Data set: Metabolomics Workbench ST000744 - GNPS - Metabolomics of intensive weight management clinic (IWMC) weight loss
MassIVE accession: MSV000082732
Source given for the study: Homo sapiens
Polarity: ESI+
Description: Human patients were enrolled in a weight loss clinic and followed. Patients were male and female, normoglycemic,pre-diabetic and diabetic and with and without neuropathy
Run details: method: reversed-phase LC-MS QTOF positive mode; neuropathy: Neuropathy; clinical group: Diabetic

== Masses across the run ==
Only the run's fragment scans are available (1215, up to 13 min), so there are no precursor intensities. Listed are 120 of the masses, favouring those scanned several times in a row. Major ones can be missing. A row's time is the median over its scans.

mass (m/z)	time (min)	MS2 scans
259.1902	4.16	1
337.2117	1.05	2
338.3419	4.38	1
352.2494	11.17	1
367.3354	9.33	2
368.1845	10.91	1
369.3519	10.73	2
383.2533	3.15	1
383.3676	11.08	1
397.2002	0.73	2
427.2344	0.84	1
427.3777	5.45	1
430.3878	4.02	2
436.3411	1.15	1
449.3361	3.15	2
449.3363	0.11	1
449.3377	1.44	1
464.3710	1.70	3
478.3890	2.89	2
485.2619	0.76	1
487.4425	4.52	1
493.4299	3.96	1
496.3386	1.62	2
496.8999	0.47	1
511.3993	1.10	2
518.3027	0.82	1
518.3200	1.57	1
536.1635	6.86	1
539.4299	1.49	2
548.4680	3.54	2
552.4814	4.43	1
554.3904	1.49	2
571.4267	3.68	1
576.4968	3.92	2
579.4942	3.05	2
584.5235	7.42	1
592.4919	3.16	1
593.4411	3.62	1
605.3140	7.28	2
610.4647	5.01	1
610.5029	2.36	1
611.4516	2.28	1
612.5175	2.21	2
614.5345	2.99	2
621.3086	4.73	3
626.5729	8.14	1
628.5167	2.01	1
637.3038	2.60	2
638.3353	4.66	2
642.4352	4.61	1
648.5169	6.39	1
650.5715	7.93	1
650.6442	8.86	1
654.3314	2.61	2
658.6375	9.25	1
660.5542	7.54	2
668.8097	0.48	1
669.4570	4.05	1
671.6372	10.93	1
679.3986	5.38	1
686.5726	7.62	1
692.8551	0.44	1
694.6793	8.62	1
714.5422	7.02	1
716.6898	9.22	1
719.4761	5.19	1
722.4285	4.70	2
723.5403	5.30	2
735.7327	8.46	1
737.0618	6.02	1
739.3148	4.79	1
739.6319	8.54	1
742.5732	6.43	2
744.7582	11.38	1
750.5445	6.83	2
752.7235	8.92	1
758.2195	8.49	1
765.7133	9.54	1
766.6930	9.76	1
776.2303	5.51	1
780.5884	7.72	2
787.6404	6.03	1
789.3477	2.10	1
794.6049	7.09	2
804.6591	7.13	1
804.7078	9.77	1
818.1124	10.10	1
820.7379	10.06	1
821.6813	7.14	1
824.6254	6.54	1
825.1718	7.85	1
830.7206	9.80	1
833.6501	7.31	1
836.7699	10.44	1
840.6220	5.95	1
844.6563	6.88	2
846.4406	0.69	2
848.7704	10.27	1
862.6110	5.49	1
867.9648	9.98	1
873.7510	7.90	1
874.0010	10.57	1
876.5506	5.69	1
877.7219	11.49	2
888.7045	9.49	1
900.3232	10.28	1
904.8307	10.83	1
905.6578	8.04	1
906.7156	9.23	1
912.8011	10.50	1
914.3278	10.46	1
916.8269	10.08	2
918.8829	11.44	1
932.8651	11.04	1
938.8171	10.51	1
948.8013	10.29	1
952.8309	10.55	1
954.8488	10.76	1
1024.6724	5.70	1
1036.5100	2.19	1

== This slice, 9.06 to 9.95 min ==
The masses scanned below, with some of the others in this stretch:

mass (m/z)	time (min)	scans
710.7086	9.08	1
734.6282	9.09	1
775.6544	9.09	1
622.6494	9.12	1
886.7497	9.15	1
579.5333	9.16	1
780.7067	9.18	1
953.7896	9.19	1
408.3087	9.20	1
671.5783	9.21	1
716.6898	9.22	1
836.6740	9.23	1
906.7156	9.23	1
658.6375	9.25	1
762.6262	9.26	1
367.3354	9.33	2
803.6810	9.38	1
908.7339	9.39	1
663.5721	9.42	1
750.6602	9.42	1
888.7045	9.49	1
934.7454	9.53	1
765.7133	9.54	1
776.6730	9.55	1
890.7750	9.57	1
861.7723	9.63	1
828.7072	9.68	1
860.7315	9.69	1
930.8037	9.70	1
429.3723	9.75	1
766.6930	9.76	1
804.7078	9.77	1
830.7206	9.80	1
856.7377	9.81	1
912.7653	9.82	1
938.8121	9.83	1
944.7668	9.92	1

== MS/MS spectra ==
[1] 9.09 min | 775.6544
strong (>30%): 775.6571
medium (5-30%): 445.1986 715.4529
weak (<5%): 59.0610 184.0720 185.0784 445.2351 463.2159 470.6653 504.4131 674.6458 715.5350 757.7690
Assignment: Ion formula probably C47H87N2O6+. Another ion of the same compound would help confirm this.

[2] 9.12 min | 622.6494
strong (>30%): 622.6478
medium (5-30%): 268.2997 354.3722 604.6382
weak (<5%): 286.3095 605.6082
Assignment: Likely formula C41H83NO2 ([M+H]+, ion C41H84NO2+). Estimated probability 0.98.
Ranked candidates for C41H83NO2 [M+H]+:
- CCCCCCCCCCCCCCCCCCCCCCC(=O)NC(C)C(O)CCCCCCCCCCCCCCC (in silico) (0.19)
- other (0.81)
Assigned peaks:
- m/z 268.2997 C18H38N+
- m/z 286.3095 C18H40NO+
- m/z 354.3722 C23H48NO+
- m/z 604.6382 C41H82NO+ (loss of H2O)
- m/z 622.6478 precursor

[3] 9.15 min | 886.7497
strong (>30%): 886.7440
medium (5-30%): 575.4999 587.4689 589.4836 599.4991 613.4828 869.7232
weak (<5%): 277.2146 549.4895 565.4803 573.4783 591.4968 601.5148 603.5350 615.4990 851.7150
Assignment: Ion formula probably C55H100NO7+.
Assigned peaks:
- m/z 277.2146 C18H29O2+
- m/z 565.4803 C35H65O5+
- m/z 575.4999 C37H67O4+
- m/z 587.4689 C37H63O5+
- m/z 589.4836 C37H65O5+
- m/z 591.4968 C37H67O5+
- m/z 599.4991 C39H67O4+
- m/z 601.5148 C39H69O4+
- m/z 603.5350 C39H71O4+
- m/z 613.4828 C39H65O5+
- m/z 615.4990 C39H67O5+
- m/z 851.7150 C55H95O6+ (loss of H2O + NH3)
- m/z 869.7232 C55H97O7+ (loss of NH3)
- m/z 886.7440 precursor

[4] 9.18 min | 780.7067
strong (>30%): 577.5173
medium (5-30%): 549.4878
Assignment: Ion formula probably C48H94NO6+.
Assigned peaks:
- m/z 549.4878 C35H65O4+
- m/z 577.5173 C37H69O4+

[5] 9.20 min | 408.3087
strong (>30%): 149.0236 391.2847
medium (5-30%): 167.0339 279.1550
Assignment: Likely formula C24H38O4 ([M+NH4]+, ion C24H42NO4+). Estimated probability 0.87.
Assigned peaks:
- m/z 149.0236 C8H5O3+
- m/z 167.0339 C8H7O4+
- m/z 391.2847 C24H39O4+ (loss of NH3)

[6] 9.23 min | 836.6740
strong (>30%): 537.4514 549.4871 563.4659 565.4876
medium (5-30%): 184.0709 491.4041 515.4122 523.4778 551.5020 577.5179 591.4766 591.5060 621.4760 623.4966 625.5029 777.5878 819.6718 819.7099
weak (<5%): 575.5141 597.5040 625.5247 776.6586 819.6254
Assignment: Ion formula probably C53H90NO6+. Estimated probability 0.87. Likely class: Glycerolipids.
Assigned peaks:
- m/z 523.4778 C36H61NO+•
- m/z 537.4514 C33H61O5+
- m/z 549.4871 C35H65O4+
- m/z 551.5020 C35H67O4+
- m/z 563.4659 C35H63O5+
- m/z 565.4876 C38H63NO2+•
- m/z 575.5141 C41H67O+
- m/z 577.5179 C37H69O4+
- m/z 591.4766 C40H63O3+
- m/z 597.5040 C36H69O6+
- m/z 776.6586 C51H86NO4+ (loss of C2H4O2)
- m/z 819.6718 C53H89NO5+•

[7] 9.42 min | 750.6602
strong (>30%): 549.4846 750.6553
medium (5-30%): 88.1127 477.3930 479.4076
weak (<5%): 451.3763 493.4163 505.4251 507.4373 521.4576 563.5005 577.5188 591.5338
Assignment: Composition C46H88NO6+; not identified further. Estimated probability 0.97.
Assigned peaks:
- m/z 451.3763 C28H51O4+
- m/z 477.3930 C30H53O4+
- m/z 479.4076 C30H55O4+
- m/z 505.4251 C32H57O4+
- m/z 507.4373 C32H59O4+
- m/z 521.4576 C33H61O4+
- m/z 549.4846 C35H65O4+
- m/z 563.5005 C36H67O4+
- m/z 577.5188 C37H69O4+
- m/z 591.5338 C38H71O4+
- m/z 750.6553 precursor

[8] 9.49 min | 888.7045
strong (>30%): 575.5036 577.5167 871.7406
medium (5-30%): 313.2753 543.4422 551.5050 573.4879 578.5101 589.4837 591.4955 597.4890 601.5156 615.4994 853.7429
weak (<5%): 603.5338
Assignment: Ion formula probably C57H94NO6+.
Assigned peaks:
- m/z 313.2753 C19H37O3+
- m/z 543.4422 C35H59O4+
- m/z 551.5050 C35H67O4+
- m/z 573.4879 C37H65O4+
- m/z 575.5036 C37H67O4+
- m/z 577.5167 C37H69O4+
- m/z 578.5101 C36H68NO4+
- m/z 589.4837 C37H65O5+
- m/z 591.4955 C37H67O5+
- m/z 597.4890 C39H65O4+
- m/z 601.5156 C39H69O4+
- m/z 603.5338 C39H71O4+
- m/z 615.4994 C39H67O5+

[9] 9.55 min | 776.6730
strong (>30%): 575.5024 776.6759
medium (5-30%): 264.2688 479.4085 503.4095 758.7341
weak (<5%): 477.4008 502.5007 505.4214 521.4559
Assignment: Level 3: TG 45:3 | C48H86O6 | [M+NH4]+. Only the total of carbons and double bonds is known.
Assigned peaks:
- m/z 264.2688 C18H34N+
- m/z 479.4085 C30H55O4+
- m/z 502.5007 C34H64NO+
- m/z 503.4095 C32H55O4+
- m/z 505.4214 C32H57O4+
- m/z 521.4559 C33H61O4+
- m/z 575.5024 C37H67O4+
- m/z 776.6759 precursor

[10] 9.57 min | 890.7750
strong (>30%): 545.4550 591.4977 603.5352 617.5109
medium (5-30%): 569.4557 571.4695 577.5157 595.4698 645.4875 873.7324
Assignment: Likely formula C55H100O7 ([M+NH4]+, ion C55H104NO7+). Estimated probability 0.99. Likely class: Glycerolipids.
Assigned peaks:
- m/z 545.4550 C35H61O4+
- m/z 577.5157 C37H69O4+
- m/z 591.4977 C37H67O5+
- m/z 603.5352 C39H71O4+
- m/z 617.5109 C39H69O5+

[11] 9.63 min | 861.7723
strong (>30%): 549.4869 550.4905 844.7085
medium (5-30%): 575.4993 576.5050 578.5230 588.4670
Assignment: Ion formula probably C54H102NO6+. The selected precursor is its M+1 isotope peak.

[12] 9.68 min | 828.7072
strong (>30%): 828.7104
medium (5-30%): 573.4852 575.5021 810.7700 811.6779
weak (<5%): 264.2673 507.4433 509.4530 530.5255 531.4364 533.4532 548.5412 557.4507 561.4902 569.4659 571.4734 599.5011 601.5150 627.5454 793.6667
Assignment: triacylglycerol; TG 49:5; C52H90O6; [M+NH4]+.
Assigned peaks:
- m/z 264.2673 C18H34N+
- m/z 509.4530 C32H61O4+
- m/z 530.5255 C36H68NO+
- m/z 531.4364 C34H59O4+
- m/z 533.4532 C34H61O4+
- m/z 548.5412 C36H70NO2+
- m/z 561.4902 C36H65O4+
- m/z 571.4734 C37H63O4+
- m/z 573.4852 C37H65O4+
- m/z 575.5021 C37H67O4+
- m/z 599.5011 C39H67O4+
- m/z 601.5150 C39H69O4+
- m/z 793.6667 C52H89O5+ (loss of H2O + NH3)
- m/z 811.6779 C52H91O6+ (loss of NH3)
- m/z 828.7104 precursor

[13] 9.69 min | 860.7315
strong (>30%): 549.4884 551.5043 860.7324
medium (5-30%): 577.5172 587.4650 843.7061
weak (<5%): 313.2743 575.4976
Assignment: Likely formula C53H94O7 ([M+NH4]+, ion C53H98NO7+). Estimated probability 0.98.
Assigned peaks:
- m/z 313.2743 C19H37O3+
- m/z 549.4884 C35H65O4+
- m/z 551.5043 C35H67O4+
- m/z 577.5172 C37H69O4+
- m/z 587.4650 C37H63O5+
- m/z 843.7061 C53H95O7+ (loss of NH3)
- m/z 860.7324 precursor

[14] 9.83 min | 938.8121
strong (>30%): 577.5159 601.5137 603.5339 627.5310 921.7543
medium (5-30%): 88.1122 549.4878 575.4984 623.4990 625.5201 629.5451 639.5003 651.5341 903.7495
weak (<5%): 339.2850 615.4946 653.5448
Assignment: Composition C60H108NO6+; not identified further. Estimated probability 0.98. Likely class: Glycerolipids.
Assigned peaks:
- m/z 549.4878 C35H65O4+
- m/z 577.5159 C37H69O4+
- m/z 603.5339 C39H71O4+
- m/z 615.4946 C39H67O5+
- m/z 623.4990 C41H67O4+
- m/z 625.5201 C41H69O4+
- m/z 627.5310 C41H71O4+
- m/z 629.5451 C41H73O4+
- m/z 639.5003 C41H67O5+
- m/z 651.5341 C43H71O4+

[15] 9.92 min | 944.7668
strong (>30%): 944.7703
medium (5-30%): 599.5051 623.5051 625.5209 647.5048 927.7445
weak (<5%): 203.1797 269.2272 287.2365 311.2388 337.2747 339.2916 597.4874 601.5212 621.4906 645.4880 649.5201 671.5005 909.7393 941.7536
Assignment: Composition C61H102NO6+; not identified further. Estimated probability 1.00. Likely class: Glycerolipids.
Assigned peaks:
- m/z 203.1797 C15H23+
- m/z 269.2272 C20H29+
- m/z 287.2365 C20H31O+
- m/z 311.2388 C22H31O+
- m/z 337.2747 C21H37O3+
- m/z 339.2916 C24H37N+•
- m/z 597.4874 C39H65O4+
- m/z 599.5051 C39H67O4+
- m/z 621.4906 C41H65O4+
- m/z 623.5051 C41H67O4+
- m/z 645.4880 C43H65O4+
- m/z 647.5048 C43H67O4+
- m/z 649.5201 C43H69O4+
- m/z 671.5005 C45H67O4+
- m/z 927.7445 C61H99O6+ (loss of NH3)
- m/z 944.7703 precursor

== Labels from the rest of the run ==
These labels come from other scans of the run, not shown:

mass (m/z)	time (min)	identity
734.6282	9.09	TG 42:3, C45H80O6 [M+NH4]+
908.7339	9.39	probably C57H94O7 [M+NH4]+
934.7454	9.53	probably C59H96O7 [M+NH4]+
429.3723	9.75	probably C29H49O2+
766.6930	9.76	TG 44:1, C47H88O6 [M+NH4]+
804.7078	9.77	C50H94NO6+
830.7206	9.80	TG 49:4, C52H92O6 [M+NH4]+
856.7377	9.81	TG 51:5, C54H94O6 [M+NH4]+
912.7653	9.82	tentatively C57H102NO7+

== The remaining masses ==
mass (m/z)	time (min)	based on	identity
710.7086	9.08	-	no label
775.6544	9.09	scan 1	tentatively C47H87N2O6+
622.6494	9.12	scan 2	probably C41H83NO2 [M+H]+
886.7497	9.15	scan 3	tentatively C55H100NO7+
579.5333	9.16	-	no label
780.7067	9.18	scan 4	tentatively C48H94NO6+
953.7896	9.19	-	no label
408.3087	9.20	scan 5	probably C24H38O4 [M+NH4]+
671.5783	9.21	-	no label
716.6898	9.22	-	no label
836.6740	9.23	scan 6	tentatively C53H90NO6+
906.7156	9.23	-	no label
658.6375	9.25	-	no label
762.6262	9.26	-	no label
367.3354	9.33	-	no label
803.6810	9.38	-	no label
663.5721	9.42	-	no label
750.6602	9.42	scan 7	C46H88NO6+
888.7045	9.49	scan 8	tentatively C57H94NO6+
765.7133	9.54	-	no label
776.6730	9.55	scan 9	TG 45:3, C48H86O6 [M+NH4]+
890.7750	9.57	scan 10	probably C55H100O7 [M+NH4]+
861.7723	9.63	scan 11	perhaps an isotope peak of C54H102NO6+
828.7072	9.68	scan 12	TG 49:5, C52H90O6 [M+NH4]+
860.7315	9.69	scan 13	probably C53H94O7 [M+NH4]+
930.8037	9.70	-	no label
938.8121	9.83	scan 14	C60H108NO6+
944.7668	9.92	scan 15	C61H102NO6+